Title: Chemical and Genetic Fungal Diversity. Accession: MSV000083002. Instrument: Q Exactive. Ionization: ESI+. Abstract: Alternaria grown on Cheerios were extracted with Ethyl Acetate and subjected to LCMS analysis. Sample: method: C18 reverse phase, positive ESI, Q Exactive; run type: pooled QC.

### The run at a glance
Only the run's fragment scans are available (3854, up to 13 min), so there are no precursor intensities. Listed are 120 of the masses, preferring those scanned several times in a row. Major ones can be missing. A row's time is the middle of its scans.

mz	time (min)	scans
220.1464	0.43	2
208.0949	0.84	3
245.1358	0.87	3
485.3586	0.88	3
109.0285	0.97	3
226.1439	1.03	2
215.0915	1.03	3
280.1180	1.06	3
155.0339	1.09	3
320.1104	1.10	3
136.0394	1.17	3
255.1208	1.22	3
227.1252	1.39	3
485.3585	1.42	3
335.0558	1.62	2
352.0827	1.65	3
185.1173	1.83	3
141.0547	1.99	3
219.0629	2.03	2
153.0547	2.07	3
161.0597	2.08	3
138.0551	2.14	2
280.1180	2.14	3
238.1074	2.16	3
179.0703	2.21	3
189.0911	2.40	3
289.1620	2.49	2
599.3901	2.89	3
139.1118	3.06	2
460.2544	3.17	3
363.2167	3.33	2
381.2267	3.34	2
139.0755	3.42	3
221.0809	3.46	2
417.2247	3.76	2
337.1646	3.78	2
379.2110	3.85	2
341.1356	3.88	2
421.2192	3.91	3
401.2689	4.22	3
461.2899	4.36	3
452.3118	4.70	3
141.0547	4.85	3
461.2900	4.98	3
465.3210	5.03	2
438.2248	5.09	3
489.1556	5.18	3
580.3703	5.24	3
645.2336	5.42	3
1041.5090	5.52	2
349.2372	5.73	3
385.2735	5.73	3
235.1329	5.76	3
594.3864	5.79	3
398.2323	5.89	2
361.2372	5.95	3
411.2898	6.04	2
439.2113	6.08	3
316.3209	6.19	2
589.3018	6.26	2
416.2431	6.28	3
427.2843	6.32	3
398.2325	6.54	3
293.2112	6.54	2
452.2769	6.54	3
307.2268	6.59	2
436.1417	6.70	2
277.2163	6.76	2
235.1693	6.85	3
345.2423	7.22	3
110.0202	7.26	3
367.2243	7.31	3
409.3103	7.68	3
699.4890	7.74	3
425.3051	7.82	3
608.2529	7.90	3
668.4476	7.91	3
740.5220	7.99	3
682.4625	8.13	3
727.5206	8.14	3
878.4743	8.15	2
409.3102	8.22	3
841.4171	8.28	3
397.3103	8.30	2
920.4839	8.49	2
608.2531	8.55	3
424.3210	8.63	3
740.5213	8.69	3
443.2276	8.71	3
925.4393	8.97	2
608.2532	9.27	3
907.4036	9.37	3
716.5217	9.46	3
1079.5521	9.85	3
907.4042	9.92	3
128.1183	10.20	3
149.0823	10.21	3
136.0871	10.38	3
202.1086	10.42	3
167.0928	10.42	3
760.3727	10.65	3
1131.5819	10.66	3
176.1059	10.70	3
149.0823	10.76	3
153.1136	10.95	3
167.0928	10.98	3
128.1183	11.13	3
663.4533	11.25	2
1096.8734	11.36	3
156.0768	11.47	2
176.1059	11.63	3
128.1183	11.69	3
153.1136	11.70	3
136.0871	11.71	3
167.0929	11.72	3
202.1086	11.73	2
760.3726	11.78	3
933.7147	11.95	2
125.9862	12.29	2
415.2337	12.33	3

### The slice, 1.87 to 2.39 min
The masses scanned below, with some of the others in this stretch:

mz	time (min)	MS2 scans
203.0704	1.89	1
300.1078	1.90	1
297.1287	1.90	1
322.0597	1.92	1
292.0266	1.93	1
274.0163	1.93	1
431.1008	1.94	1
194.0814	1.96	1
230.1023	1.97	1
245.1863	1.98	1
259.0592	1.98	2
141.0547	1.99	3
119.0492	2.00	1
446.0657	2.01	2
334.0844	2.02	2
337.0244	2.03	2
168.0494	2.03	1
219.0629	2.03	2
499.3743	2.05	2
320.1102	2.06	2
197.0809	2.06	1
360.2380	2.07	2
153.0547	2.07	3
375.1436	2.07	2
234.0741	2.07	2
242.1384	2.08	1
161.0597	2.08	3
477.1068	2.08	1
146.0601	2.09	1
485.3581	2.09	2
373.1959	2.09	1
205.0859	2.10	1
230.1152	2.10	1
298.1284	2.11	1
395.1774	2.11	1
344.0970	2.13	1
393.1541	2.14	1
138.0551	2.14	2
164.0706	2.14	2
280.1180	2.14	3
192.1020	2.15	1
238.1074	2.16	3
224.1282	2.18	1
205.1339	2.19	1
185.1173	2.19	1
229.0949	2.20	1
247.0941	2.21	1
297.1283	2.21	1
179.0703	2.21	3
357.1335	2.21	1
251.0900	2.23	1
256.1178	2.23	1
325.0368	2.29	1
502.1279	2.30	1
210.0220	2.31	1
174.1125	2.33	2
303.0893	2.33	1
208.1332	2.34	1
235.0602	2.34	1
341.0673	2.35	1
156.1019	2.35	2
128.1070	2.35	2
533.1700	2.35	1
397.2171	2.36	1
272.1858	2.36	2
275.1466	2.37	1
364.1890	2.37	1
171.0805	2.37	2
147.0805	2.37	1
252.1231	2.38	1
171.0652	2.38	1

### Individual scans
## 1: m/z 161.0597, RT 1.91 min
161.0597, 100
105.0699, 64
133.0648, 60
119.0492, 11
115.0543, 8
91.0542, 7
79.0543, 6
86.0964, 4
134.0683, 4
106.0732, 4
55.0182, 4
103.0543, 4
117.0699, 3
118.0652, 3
Composition C10H9O2+; not identified further. (p = 1.00).
Fragment ions: 55.0182 C3H3O+ (loss of C7H6O); 79.0543 C6H7+ (loss of C4H2O2); 91.0542 C7H7+ (loss of C3H2O2); 103.0543 C8H7+ (loss of C2H2O2); 105.0699 C8H9+ (loss of C2O2); 115.0543 C9H7+ (loss of CH2O2); 117.0699 C9H9+ (loss of CO2); 119.0492 C8H7O+ (loss of C2H2O); 133.0648 C9H9O+ (loss of CO); 161.0597 C10H9O2+ (precursor)

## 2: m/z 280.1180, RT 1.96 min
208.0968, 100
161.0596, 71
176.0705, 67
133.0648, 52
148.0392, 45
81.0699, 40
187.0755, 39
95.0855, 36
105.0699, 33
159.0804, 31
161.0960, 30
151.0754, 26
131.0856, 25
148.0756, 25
Composition C14H18NO5+; not identified further. (p = 0.99).
Possible structures (probability): C=C1C(O)C2(C(=O)N1OC)C(=CCC)C=CC(=O)C2O as [M+H]+ 0.32; CCC=C1C=CC(=O)C(O)C12C(=O)N(OC)C1(C)OC21 as [M+H]+ 0.08; CC=CC1C=CC(=O)C(O)C12C(=O)N(OC)C(C)(O)C2O as [M+H-H2O]+ 0.04; not listed 0.56
Fragment ions: 81.0699 C6H9+ (loss of C8H9NO5); 95.0855 C7H11+ (loss of C7H7NO5); 105.0699 C8H9+ (loss of C6H9NO5); 131.0856 C10H11+ (loss of C4H7NO5); 133.0648 C9H9O+ (loss of C5H9NO4); 148.0392 C8H6NO2+ (loss of C6H12O3); 148.0756 C9H10NO+ (loss of C5H8O4); 151.0754 C9H11O2+ (loss of C5H7NO3); 159.0804 C11H11O+ (loss of C3H7NO4); 161.0596 C10H9O2+ (loss of C4H9NO3); 161.0960 C11H13O+ (loss of C3H5NO4); 176.0705 C10H10NO2+ (loss of C4H8O3); 187.0755 C12H11O2+ (loss of C2H7NO3); 208.0968 C11H14NO3+ (loss of C3H4O2)

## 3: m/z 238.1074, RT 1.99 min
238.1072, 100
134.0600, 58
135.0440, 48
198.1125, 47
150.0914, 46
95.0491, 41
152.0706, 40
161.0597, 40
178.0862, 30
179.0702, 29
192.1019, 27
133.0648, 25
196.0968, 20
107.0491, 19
Composition C12H16NO4+; not identified further. (p = 0.98).
Fragment ions: 95.0491 C6H7O+ (loss of C6H9NO3); 107.0491 C7H7O+ (loss of C5H9NO3); 133.0648 C9H9O+ (loss of C3H7NO3); 134.0600 C8H8NO+ (loss of C4H8O3); 135.0440 C8H7O2+ (loss of C4H9NO2); 150.0914 C9H12NO+ (loss of C3H4O3); 152.0706 C8H10NO2+ (loss of C4H6O2); 161.0597 C10H9O2+ (loss of C2H7NO2); 178.0862 C10H12NO2+ (loss of C2H4O2); 179.0702 C10H11O3+ (loss of C2H5NO); 192.1019 C11H14NO2+ (loss of CH2O2); 196.0968 C10H14NO3+ (loss of C2H2O); 238.1072 C12H16NO4+ (precursor)

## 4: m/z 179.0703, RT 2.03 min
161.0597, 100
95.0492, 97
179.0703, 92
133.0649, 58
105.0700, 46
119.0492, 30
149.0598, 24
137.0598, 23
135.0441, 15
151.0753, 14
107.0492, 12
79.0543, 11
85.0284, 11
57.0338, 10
Composition C10H11O3+; not identified further. (p = 1.00).
Fragment ions: 57.0338 C3H5O+ (loss of C7H6O2); 79.0543 C6H7+ (loss of C4H4O3); 85.0284 C4H5O2+ (loss of C6H6O); 95.0492 C6H7O+ (loss of C4H4O2); 105.0700 C8H9+ (loss of C2H2O3); 107.0492 C7H7O+ (loss of C3H4O2); 119.0492 C8H7O+ (loss of C2H4O2); 133.0649 C9H9O+ (loss of CH2O2); 135.0441 C8H7O2+ (loss of C2H4O); 137.0598 C8H9O2+ (loss of C2H2O); 149.0598 C9H9O2+ (loss of CH2O); 151.0753 C9H11O2+ (loss of CO); 161.0597 C10H9O2+ (loss of H2O); 179.0703 C10H11O3+ (precursor)

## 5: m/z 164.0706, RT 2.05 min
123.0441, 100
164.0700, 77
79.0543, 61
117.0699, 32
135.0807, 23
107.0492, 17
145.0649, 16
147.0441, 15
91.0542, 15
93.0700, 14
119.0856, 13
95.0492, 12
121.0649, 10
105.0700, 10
Composition C9H10NO2+; not identified further. (p = 0.97).
Fragment ions: 79.0543 C6H7+ (loss of C3H3NO2); 91.0542 C7H7+ (loss of C2H3NO2); 93.0700 C7H9+ (loss of C2HNO2); 95.0492 C6H7O+ (loss of C3H3NO); 105.0700 C8H9+ (loss of CHNO2); 107.0492 C7H7O+ (loss of C2H3NO); 121.0649 C8H9O+ (loss of HNCO); 123.0441 C7H7O2+ (loss of C2H3N); 147.0441 C9H7O2+ (loss of NH3); 164.0700 C9H10NO2+ (precursor)

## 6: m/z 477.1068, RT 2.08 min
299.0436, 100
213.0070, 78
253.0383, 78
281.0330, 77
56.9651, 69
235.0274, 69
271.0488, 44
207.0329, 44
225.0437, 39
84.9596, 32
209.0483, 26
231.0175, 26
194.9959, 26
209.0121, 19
Likely metal adduct ion. (p = 0.78)

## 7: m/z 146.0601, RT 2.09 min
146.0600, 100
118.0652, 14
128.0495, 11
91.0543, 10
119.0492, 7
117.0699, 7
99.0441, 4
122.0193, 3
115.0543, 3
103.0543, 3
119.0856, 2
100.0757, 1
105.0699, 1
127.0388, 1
Composition C9H8NO+; not identified further. (p = 1.00).
Fragment ions: 91.0543 C7H7+ (loss of C2HNO); 103.0543 C8H7+ (loss of HNCO); 118.0652 C8H8N+ (loss of CO); 119.0492 C8H7O+ (loss of HCN); 128.0495 C9H6N+ (loss of H2O); 146.0600 C9H8NO+ (precursor)

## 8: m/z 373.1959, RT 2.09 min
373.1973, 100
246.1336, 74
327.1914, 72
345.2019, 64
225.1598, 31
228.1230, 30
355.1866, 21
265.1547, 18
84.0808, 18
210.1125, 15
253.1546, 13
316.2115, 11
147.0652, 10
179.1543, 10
Composition C17H29N2O7+; not identified further. (p = 0.99).
Fragment ions: 84.0808 C5H10N+; 147.0652 C6H11O4+; 179.1543 C11H19N2+ (loss of C6H10O7); 210.1125 C11H16NO3+ (loss of C6H13NO4); 225.1598 C12H21N2O2+ (loss of C5H8O5); 228.1230 C11H18NO4+ (loss of C6H11NO3); 246.1336 C11H20NO5+ (loss of C6H9NO2); 253.1546 C13H21N2O3+ (loss of C4H8O4); 265.1547 C14H21N2O3+ (loss of C3H8O4); 327.1914 C16H27N2O5+ (loss of CH2O2); 345.2019 C16H29N2O6+ (loss of CO); 355.1866 C17H27N2O6+ (loss of H2O); 373.1973 C17H29N2O7+ (precursor)

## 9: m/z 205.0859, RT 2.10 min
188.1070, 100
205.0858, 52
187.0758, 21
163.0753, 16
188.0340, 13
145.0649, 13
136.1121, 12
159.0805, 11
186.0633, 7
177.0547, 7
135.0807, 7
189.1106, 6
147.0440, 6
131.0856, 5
Composition C12H13O3+; not identified further.

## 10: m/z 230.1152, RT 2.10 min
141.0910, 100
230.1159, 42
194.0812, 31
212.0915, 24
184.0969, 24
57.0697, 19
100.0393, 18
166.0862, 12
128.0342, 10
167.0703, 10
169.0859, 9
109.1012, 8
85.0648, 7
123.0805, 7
Tentative composition C12H17NNaO2+. Another ion of the same compound would help confirm this. (p = 0.70).
Fragment ions: 57.0697 C4H9+ (loss of C8H8NNaO2); 85.0648 C5H9O+ (loss of C7H8NNaO); 100.0393 C4H6NO2+ (loss of C8H11Na); 109.1012 C8H13+ (loss of C4H4NNaO2); 123.0805 C8H11O+ (loss of C4H6NNaO); 141.0910 C8H13O2+ (loss of C4H4NNa); 166.0862 C9H12NO2+ (loss of C3H5Na); 230.1159 C12H17NNaO2+ (precursor)

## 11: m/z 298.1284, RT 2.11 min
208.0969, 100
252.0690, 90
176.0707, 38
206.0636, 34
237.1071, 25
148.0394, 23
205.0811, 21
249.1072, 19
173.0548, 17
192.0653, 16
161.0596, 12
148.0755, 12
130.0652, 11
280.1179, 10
Tentative composition C14H20NO6+. (p = 0.79).
Possible structures for C14H19NO6 [M+H]+ (probability): Triticone E, CCC=C1C=CC(=O)C(O)C12C(=O)N(OC)C(C)(O)C2O 0.10; not listed 0.90
Fragment ions: 130.0652 C9H8N+ (loss of C5H12O6); 148.0394 C8H6NO2+ (loss of C6H14O4); 148.0755 C9H10NO+ (loss of C5H10O5); 161.0596 C10H9O2+ (loss of C4H11NO4); 176.0707 C10H10NO2+ (loss of C4H10O4); 192.0653 C10H10NO3+ (loss of C4H10O3); 208.0969 C11H14NO3+ (loss of C3H6O3); 280.1179 C14H18NO5+ (loss of H2O)

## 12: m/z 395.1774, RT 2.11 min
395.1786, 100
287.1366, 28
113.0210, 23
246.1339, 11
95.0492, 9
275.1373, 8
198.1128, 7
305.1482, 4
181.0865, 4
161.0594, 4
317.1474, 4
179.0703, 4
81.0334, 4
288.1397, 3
Tentative composition C17H28N2NaO7+. (p = 0.68).
Fragment ions: 81.0334 C5H5O+; 95.0492 C6H7O+; 113.0210 C3H6NaO3+; 161.0594 C10H9O2+; 179.0703 C10H11O3+; 181.0865 C10H13O3+; 198.1128 C10H16NO3+ (loss of C7H12NNaO4); 246.1339 C11H20NO5+ (loss of C6H8NNaO2); 275.1373 C13H20N2NaO3+ (loss of C4H8O4); 287.1366 C14H20N2NaO3+ (loss of C3H8O4); 305.1482 C14H22N2NaO4+ (loss of C3H6O3); 317.1474 C15H22N2NaO4+ (loss of C2H6O3); 395.1786 C17H28N2NaO7+ (precursor)

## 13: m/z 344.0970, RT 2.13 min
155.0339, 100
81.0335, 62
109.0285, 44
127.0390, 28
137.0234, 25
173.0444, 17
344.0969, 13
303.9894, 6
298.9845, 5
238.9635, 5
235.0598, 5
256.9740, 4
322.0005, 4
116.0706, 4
Ion C14H18NO9+, likely [M+NH4]+ of C14H14O9; structure open. (p = 0.92).
Fragment ions: 81.0335 C5H5O+; 109.0285 C6H5O2+; 127.0390 C6H7O3+; 137.0234 C7H5O3+; 155.0339 C7H7O4+ (loss of C7H11NO5); 173.0444 C7H9O5+ (loss of C7H9NO4); 235.0598 C12H11O5+ (loss of C2H7NO4); 344.0969 C14H18NO9+ (precursor)

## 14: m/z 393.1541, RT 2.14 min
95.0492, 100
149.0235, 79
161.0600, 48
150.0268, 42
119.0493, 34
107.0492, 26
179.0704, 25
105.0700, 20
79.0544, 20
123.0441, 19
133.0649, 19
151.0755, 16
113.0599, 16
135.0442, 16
Tentative composition C20H25O8+. (p = 0.81).
Possible structures (probability): Vermiculine, CC(=O)CC1CCC(=O)C=CC(=O)OC(CC(C)=O)CCC(=O)C=CC(=O)O1 as [M+H]+ 0.19; Diplopyrone, CC(O)C1C=CC2OC(=O)C=CC2O1 as [2M+H]+ 0.10; Diplobifuranylone D, CC(O)C1C=CC(C2C=CC(=O)O2)O1 as [2M+H]+ 0.03; not listed 0.68
Fragment ions: 79.0544 C6H7+; 95.0492 C6H7O+; 105.0700 C8H9+; 107.0492 C7H7O+; 113.0599 C6H9O2+; 119.0493 C8H7O+; 123.0441 C7H7O2+; 133.0649 C9H9O+; 135.0442 C8H7O2+; 149.0235 C8H5O3+; 151.0755 C9H11O2+; 161.0600 C10H9O2+; 179.0704 C10H11O3+

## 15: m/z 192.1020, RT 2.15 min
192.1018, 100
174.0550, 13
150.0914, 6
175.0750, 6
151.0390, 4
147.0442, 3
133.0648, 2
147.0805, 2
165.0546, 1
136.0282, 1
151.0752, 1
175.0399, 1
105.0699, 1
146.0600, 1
Composition C11H14NO2+; not identified further. A better scan would help confirm this.

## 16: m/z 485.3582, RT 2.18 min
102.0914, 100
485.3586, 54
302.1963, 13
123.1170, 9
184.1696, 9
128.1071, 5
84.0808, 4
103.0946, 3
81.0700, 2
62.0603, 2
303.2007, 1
Likely CC1(C)CC(OC(=O)CCC(=O)OC2CC(C)(C)N(CCO)C(C)(C)C2)CC(C)(C)N1CCO (C26H48N2O6, [M+H]+). (p = 0.72). Class: Piperidines.
Possible structures for C26H48N2O6 [M+H]+ (probability): CC1(C)CC(OC(=O)CCC(=O)OC2CC(C)(C)N(CCO)C(C)(C)C2)CC(C)(C)N1CCO 0.72; CCON1C(C)(C)CC(OC(=O)CCC(=O)OC2CC(C)(C)N(OCC)C(C)(C)C2)CC1(C)C 0.04; not listed 0.24
Fragment ions: 84.0808 C5H10N+ tetrahydropyridinium (piperidine type); 102.0914 C5H12NO+; 123.1170 C9H15+; 128.1071 C7H14NO+; 184.1696 C11H22NO+ (piece *C1CC(C)(C)N(CCO)C(C)(C)C1); 302.1963 C15H28NO5+ (piece *OC(=O)CCC(=O)OC1CC(C)(C)N(CCO)C(C)(C)C1); 485.3586 C26H49N2O6+ (precursor)

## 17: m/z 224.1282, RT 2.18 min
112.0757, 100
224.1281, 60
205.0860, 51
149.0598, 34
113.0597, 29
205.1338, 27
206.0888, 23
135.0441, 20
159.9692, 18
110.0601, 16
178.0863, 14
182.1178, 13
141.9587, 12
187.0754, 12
Composition C12H18NO3+; not identified further. (p = 0.96).
Fragment ions: 110.0601 C6H8NO+ (loss of C6H10O2); 112.0757 C6H10NO+ (loss of C6H8O2); 113.0597 C6H9O2+ (loss of C6H9NO); 135.0441 C8H7O2+ (loss of C4H11NO); 149.0598 C9H9O2+ (loss of C3H9NO); 178.0863 C10H12NO2+ (loss of C2H6O); 182.1178 C10H16NO2+ (loss of C2H2O); 224.1281 C12H18NO3+ (precursor)

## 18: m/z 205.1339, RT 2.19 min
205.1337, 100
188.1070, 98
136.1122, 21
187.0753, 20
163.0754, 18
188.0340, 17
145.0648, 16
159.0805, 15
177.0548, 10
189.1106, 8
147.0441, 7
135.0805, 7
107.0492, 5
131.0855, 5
Tentative composition C12H17N2O+. (p = 0.79).
Fragment ions: 107.0492 C7H7O+ (loss of C5H10N2); 131.0855 C10H11+ (loss of C2H6N2O); 135.0805 C9H11O+ (loss of C3H6N2); 136.1122 C9H14N+ (loss of C3H3NO); 145.0648 C10H9O+ (loss of C2H8N2); 159.0805 C11H11O+ (loss of CH6N2); 188.1070 C12H14NO+ (loss of NH3); 205.1337 C12H17N2O+ (precursor)

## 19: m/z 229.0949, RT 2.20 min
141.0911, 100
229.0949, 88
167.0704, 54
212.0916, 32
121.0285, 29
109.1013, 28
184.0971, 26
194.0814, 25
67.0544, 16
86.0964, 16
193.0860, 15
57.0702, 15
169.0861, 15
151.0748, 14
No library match. No formula scored well. By mass alone: 169.0861 C9H13O3+, 167.0704 C9H11O3+, 109.1013 C8H13+, 86.0964 C5H12N+, 67.0544 C5H7+, 57.0702 C4H9+.

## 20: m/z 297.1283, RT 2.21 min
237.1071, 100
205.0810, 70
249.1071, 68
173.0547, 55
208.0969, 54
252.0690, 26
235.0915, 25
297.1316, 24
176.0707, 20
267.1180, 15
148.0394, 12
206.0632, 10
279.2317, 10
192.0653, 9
Tentative composition C9H18N6NaO4+. A better scan would help confirm this. (p = 0.73).
Possible structures for C9H18N6O4 [M+Na]+ (probability): COCN(CO)c1nc(N)nc(N(CO)COC)n1 (in silico) 0.08; COCN(COC)c1nc(N)nc(N(CO)CO)n1 0.05; COCNc1nc(NCOC)nc(N(CO)CO)n1 0.04; not listed 0.83
Fragment ions: 205.0810 C6H10N6NaO+ (loss of C3H8O3); 235.0915 C7H12N6NaO2+ (loss of C2H6O2); 237.1071 C7H14N6NaO2+ (loss of C2H4O2); 249.1071 C8H14N6NaO2+ (loss of CH4O2); 267.1180 C8H16N6NaO3+ (loss of CH2O); 297.1316 C9H18N6NaO4+ (precursor)

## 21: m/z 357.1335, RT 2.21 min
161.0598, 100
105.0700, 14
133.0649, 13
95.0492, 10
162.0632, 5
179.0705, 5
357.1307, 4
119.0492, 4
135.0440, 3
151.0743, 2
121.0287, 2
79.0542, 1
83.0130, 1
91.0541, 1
Composition C20H21O6+; not identified further. (p = 1.00).
Fragment ions: 95.0492 C6H7O+; 105.0700 C8H9+; 133.0649 C9H9O+; 161.0598 C10H9O2+ (loss of C10H12O4); 179.0705 C10H11O3+ (loss of C10H10O3); 357.1307 C20H21O6+ (precursor)

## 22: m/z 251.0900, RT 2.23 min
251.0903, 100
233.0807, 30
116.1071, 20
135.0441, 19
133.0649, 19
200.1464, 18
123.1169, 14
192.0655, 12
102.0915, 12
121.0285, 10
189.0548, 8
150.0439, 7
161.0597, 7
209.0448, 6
Tentative composition C11H16NaO5+. A better scan would help confirm this.

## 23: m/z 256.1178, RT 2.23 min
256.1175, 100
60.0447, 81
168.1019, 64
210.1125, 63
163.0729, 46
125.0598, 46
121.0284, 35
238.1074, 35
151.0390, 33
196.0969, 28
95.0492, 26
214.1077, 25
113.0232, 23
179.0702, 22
Composition C12H18NO5+; not identified further. (p = 0.99).
Possible structures for C12H17NO5 [M+H]+ (probability): Rubrobramide, CC(C)CC12NC(=O)C3(O)C(=O)CC(C)(OC13)O2 0.10; not listed 0.90
Fragment ions: 60.0447 C2H6NO+ (loss of C10H12O4); 95.0492 C6H7O+ (loss of C6H11NO4); 113.0232 C5H5O3+ (loss of C7H13NO2); 121.0284 C7H5O2+ (loss of C5H13NO3); 125.0598 C7H9O2+ (loss of C5H9NO3); 151.0390 C8H7O3+ (loss of C4H11NO2); 168.1019 C9H14NO2+ (loss of C3H4O3); 179.0702 C10H11O3+ (loss of C2H7NO2); 196.0969 C10H14NO3+ (loss of C2H4O2); 210.1125 C11H16NO3+ (loss of CH2O2); 214.1077 C10H16NO4+ (loss of C2H2O); 238.1074 C12H16NO4+ (loss of H2O); 256.1175 C12H18NO5+ (precursor)

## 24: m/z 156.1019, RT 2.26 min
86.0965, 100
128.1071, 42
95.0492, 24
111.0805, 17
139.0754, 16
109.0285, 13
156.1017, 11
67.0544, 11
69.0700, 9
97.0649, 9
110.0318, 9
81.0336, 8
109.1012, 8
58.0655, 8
Composition C8H14NO2+; not identified further. (p = 1.00).
Fragment ions: 67.0544 C5H7+ (loss of C3H7NO2); 69.0700 C5H9+ (loss of C3H5NO2); 81.0336 C5H5O+ (loss of C3H9NO); 95.0492 C6H7O+ (loss of C2H7NO); 97.0649 C6H9O+ (loss of C2H5NO); 111.0805 C7H11O+ (loss of CH3NO); 139.0754 C8H11O2+ (loss of NH3); 156.1017 C8H14NO2+ (precursor)

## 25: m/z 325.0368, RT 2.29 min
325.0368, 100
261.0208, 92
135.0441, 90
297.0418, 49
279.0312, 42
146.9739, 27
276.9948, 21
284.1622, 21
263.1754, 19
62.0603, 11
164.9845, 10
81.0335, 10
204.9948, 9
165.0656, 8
Likely metal adduct ion. (p = 0.57)

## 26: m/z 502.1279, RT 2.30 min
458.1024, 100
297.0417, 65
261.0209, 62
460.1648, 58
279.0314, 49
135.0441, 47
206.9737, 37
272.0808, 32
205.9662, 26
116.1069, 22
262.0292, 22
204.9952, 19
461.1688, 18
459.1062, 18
Probably not a sample metabolite as such: iron adduct ion, FeC16H34N2O10S+. (p = 0.56)

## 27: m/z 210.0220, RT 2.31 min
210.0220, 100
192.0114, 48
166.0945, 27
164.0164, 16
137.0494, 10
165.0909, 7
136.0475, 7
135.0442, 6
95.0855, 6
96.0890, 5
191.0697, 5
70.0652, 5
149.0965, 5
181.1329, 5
Tentative composition C9H8NO3S+.

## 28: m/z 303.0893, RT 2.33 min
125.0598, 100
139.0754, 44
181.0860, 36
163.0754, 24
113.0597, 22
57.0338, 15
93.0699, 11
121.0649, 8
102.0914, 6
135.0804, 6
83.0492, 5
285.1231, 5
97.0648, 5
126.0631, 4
Tentative composition C16H15O6+. (p = 0.73).
Fragment ions: 57.0338 C3H5O+; 83.0492 C5H7O+; 93.0699 C7H9+; 97.0648 C6H9O+; 113.0597 C6H9O2+ (loss of C10H6O4); 121.0649 C8H9O+ (loss of C8H6O5); 125.0598 C7H9O2+ (loss of C9H6O4); 135.0804 C9H11O+ (loss of C7H4O5); 139.0754 C8H11O2+ (loss of C8H4O4); 163.0754 C10H11O2+ (loss of C6H4O4)

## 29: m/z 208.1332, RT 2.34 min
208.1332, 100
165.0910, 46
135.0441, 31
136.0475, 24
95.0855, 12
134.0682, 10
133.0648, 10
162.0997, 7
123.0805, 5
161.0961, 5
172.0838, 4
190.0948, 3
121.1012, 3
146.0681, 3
Composition C12H18NO2+; not identified further. (p = 0.96).
Fragment ions: 95.0855 C7H11+ (loss of C5H7NO2); 121.1012 C9H13+ (loss of C3H5NO2); 123.0805 C8H11O+ (loss of C4H7NO); 133.0648 C9H9O+ (loss of C3H9NO); 135.0441 C8H7O2+ (loss of C4H11N); 161.0961 C11H13O+ (loss of CH5NO); 165.0910 C10H13O2+ (loss of C2H5N); 208.1332 C12H18NO2+ (precursor)

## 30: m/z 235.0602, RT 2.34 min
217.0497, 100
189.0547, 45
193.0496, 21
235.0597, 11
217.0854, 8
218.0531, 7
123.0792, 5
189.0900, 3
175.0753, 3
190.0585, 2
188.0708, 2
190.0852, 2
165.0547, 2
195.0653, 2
Ion C12H11O5+, likely [M+H]+ of C12H10O5; structure open. (p = 0.94).
Possible structures for C12H10O5 [M+H]+ (probability): Cc1cc(=O)c2c(CC(=O)O)cc(O)cc2o1 0.12; Anhydrobrazilic Acid, COc1ccc2c(=O)c(CC(=O)O)coc2c1 0.08; 6-acetyl-5,7-dihydroxy-2-methylchromen-4-one, CC(=O)c1c(O)cc2oc(C)cc(=O)c2c1O 0.04; not listed 0.76
Fragment ions: 189.0547 C11H9O3+ (loss of CH2O2); 193.0496 C10H9O4+ (loss of C2H2O); 217.0497 C12H9O4+ (loss of H2O); 235.0597 C12H11O5+ (precursor)

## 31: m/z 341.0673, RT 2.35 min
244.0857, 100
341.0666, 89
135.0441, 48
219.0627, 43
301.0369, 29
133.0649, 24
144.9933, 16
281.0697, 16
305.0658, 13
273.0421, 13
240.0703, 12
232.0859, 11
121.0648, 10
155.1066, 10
Probably not a sample metabolite as such: calcium adduct ion, CaC15H18O5Na+. (p = 0.52)

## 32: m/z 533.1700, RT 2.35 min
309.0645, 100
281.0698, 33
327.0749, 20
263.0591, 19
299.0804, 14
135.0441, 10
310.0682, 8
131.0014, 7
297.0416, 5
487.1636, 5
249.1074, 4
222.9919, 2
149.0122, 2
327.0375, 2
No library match. Tentative formulas, best first: C24H29N4O8S+ 0.43.

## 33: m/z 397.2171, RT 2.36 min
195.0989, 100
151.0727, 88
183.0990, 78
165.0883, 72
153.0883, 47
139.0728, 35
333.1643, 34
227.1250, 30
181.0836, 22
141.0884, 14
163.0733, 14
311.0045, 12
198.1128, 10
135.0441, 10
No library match. No formula scored well.

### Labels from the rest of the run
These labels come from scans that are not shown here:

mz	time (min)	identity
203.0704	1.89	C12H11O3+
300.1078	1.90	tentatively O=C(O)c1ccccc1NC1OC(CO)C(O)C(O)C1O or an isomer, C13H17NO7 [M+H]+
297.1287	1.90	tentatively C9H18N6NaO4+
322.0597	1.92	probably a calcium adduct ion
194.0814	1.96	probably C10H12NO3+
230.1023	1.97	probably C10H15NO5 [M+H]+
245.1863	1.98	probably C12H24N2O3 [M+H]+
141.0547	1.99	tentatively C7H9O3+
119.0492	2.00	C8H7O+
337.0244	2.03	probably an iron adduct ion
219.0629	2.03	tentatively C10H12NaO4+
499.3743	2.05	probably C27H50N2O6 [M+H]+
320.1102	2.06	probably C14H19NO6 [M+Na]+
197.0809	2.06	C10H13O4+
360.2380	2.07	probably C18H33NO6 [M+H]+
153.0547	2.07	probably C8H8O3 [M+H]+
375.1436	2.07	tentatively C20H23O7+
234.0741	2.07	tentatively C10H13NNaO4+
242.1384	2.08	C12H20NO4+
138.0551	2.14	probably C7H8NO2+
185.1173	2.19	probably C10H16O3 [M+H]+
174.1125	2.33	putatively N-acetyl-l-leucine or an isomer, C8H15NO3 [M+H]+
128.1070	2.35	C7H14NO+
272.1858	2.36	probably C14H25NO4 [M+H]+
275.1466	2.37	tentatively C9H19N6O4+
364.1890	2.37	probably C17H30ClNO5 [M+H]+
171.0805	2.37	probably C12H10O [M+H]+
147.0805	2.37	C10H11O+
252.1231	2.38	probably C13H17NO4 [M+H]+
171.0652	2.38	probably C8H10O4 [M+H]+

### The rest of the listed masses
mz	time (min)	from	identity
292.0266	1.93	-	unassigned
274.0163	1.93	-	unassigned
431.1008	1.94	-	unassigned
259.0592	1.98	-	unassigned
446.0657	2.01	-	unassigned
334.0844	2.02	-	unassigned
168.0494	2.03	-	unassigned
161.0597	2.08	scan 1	C10H9O2+
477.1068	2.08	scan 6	probably a metal adduct ion
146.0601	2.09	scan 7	C9H8NO+
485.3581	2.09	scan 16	likely CC1(C)CC(OC(=O)CCC(=O)OC2CC(C)(C)N(CCO)C(C)(C)C2)CC(C)(C)N1CCO, C26H48N2O6 [M+H]+, usually a lab contaminant
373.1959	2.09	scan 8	C17H29N2O7+
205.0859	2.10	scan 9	probably C12H13O3+
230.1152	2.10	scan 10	tentatively C12H17NNaO2+
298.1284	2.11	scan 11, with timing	probably [M+H]+ of the molecule that gives 320.1102 (C14H19NO6)
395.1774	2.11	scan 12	tentatively C17H28N2NaO7+
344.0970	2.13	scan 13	probably C14H14O9 [M+NH4]+
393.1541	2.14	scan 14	tentatively C20H25O8+
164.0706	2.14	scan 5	C9H10NO2+
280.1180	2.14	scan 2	C14H18NO5+
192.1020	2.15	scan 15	probably C11H14NO2+
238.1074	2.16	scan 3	C12H16NO4+
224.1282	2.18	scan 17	C12H18NO3+
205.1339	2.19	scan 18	tentatively C12H17N2O+
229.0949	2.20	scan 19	unassigned
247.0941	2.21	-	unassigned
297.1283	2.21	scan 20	tentatively C9H18N6NaO4+
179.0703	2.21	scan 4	C10H11O3+
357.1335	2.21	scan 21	C20H21O6+
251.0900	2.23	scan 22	tentatively C11H16NaO5+
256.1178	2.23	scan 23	C12H18NO5+
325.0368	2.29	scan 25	probably a metal adduct ion
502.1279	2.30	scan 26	probably an iron adduct ion
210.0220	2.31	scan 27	tentatively C9H8NO3S+
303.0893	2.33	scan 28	tentatively C16H15O6+
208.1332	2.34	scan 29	C12H18NO2+
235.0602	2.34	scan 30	probably C12H10O5 [M+H]+
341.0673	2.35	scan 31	probably a calcium adduct ion
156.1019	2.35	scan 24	C8H14NO2+
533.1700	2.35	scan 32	unassigned
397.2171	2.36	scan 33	unassigned

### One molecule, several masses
- At 2.06 min, 2 masses probably come from one molecule, C14H19NO6: 320.1102 [M+Na]+ and 298.1284 [M+H]+.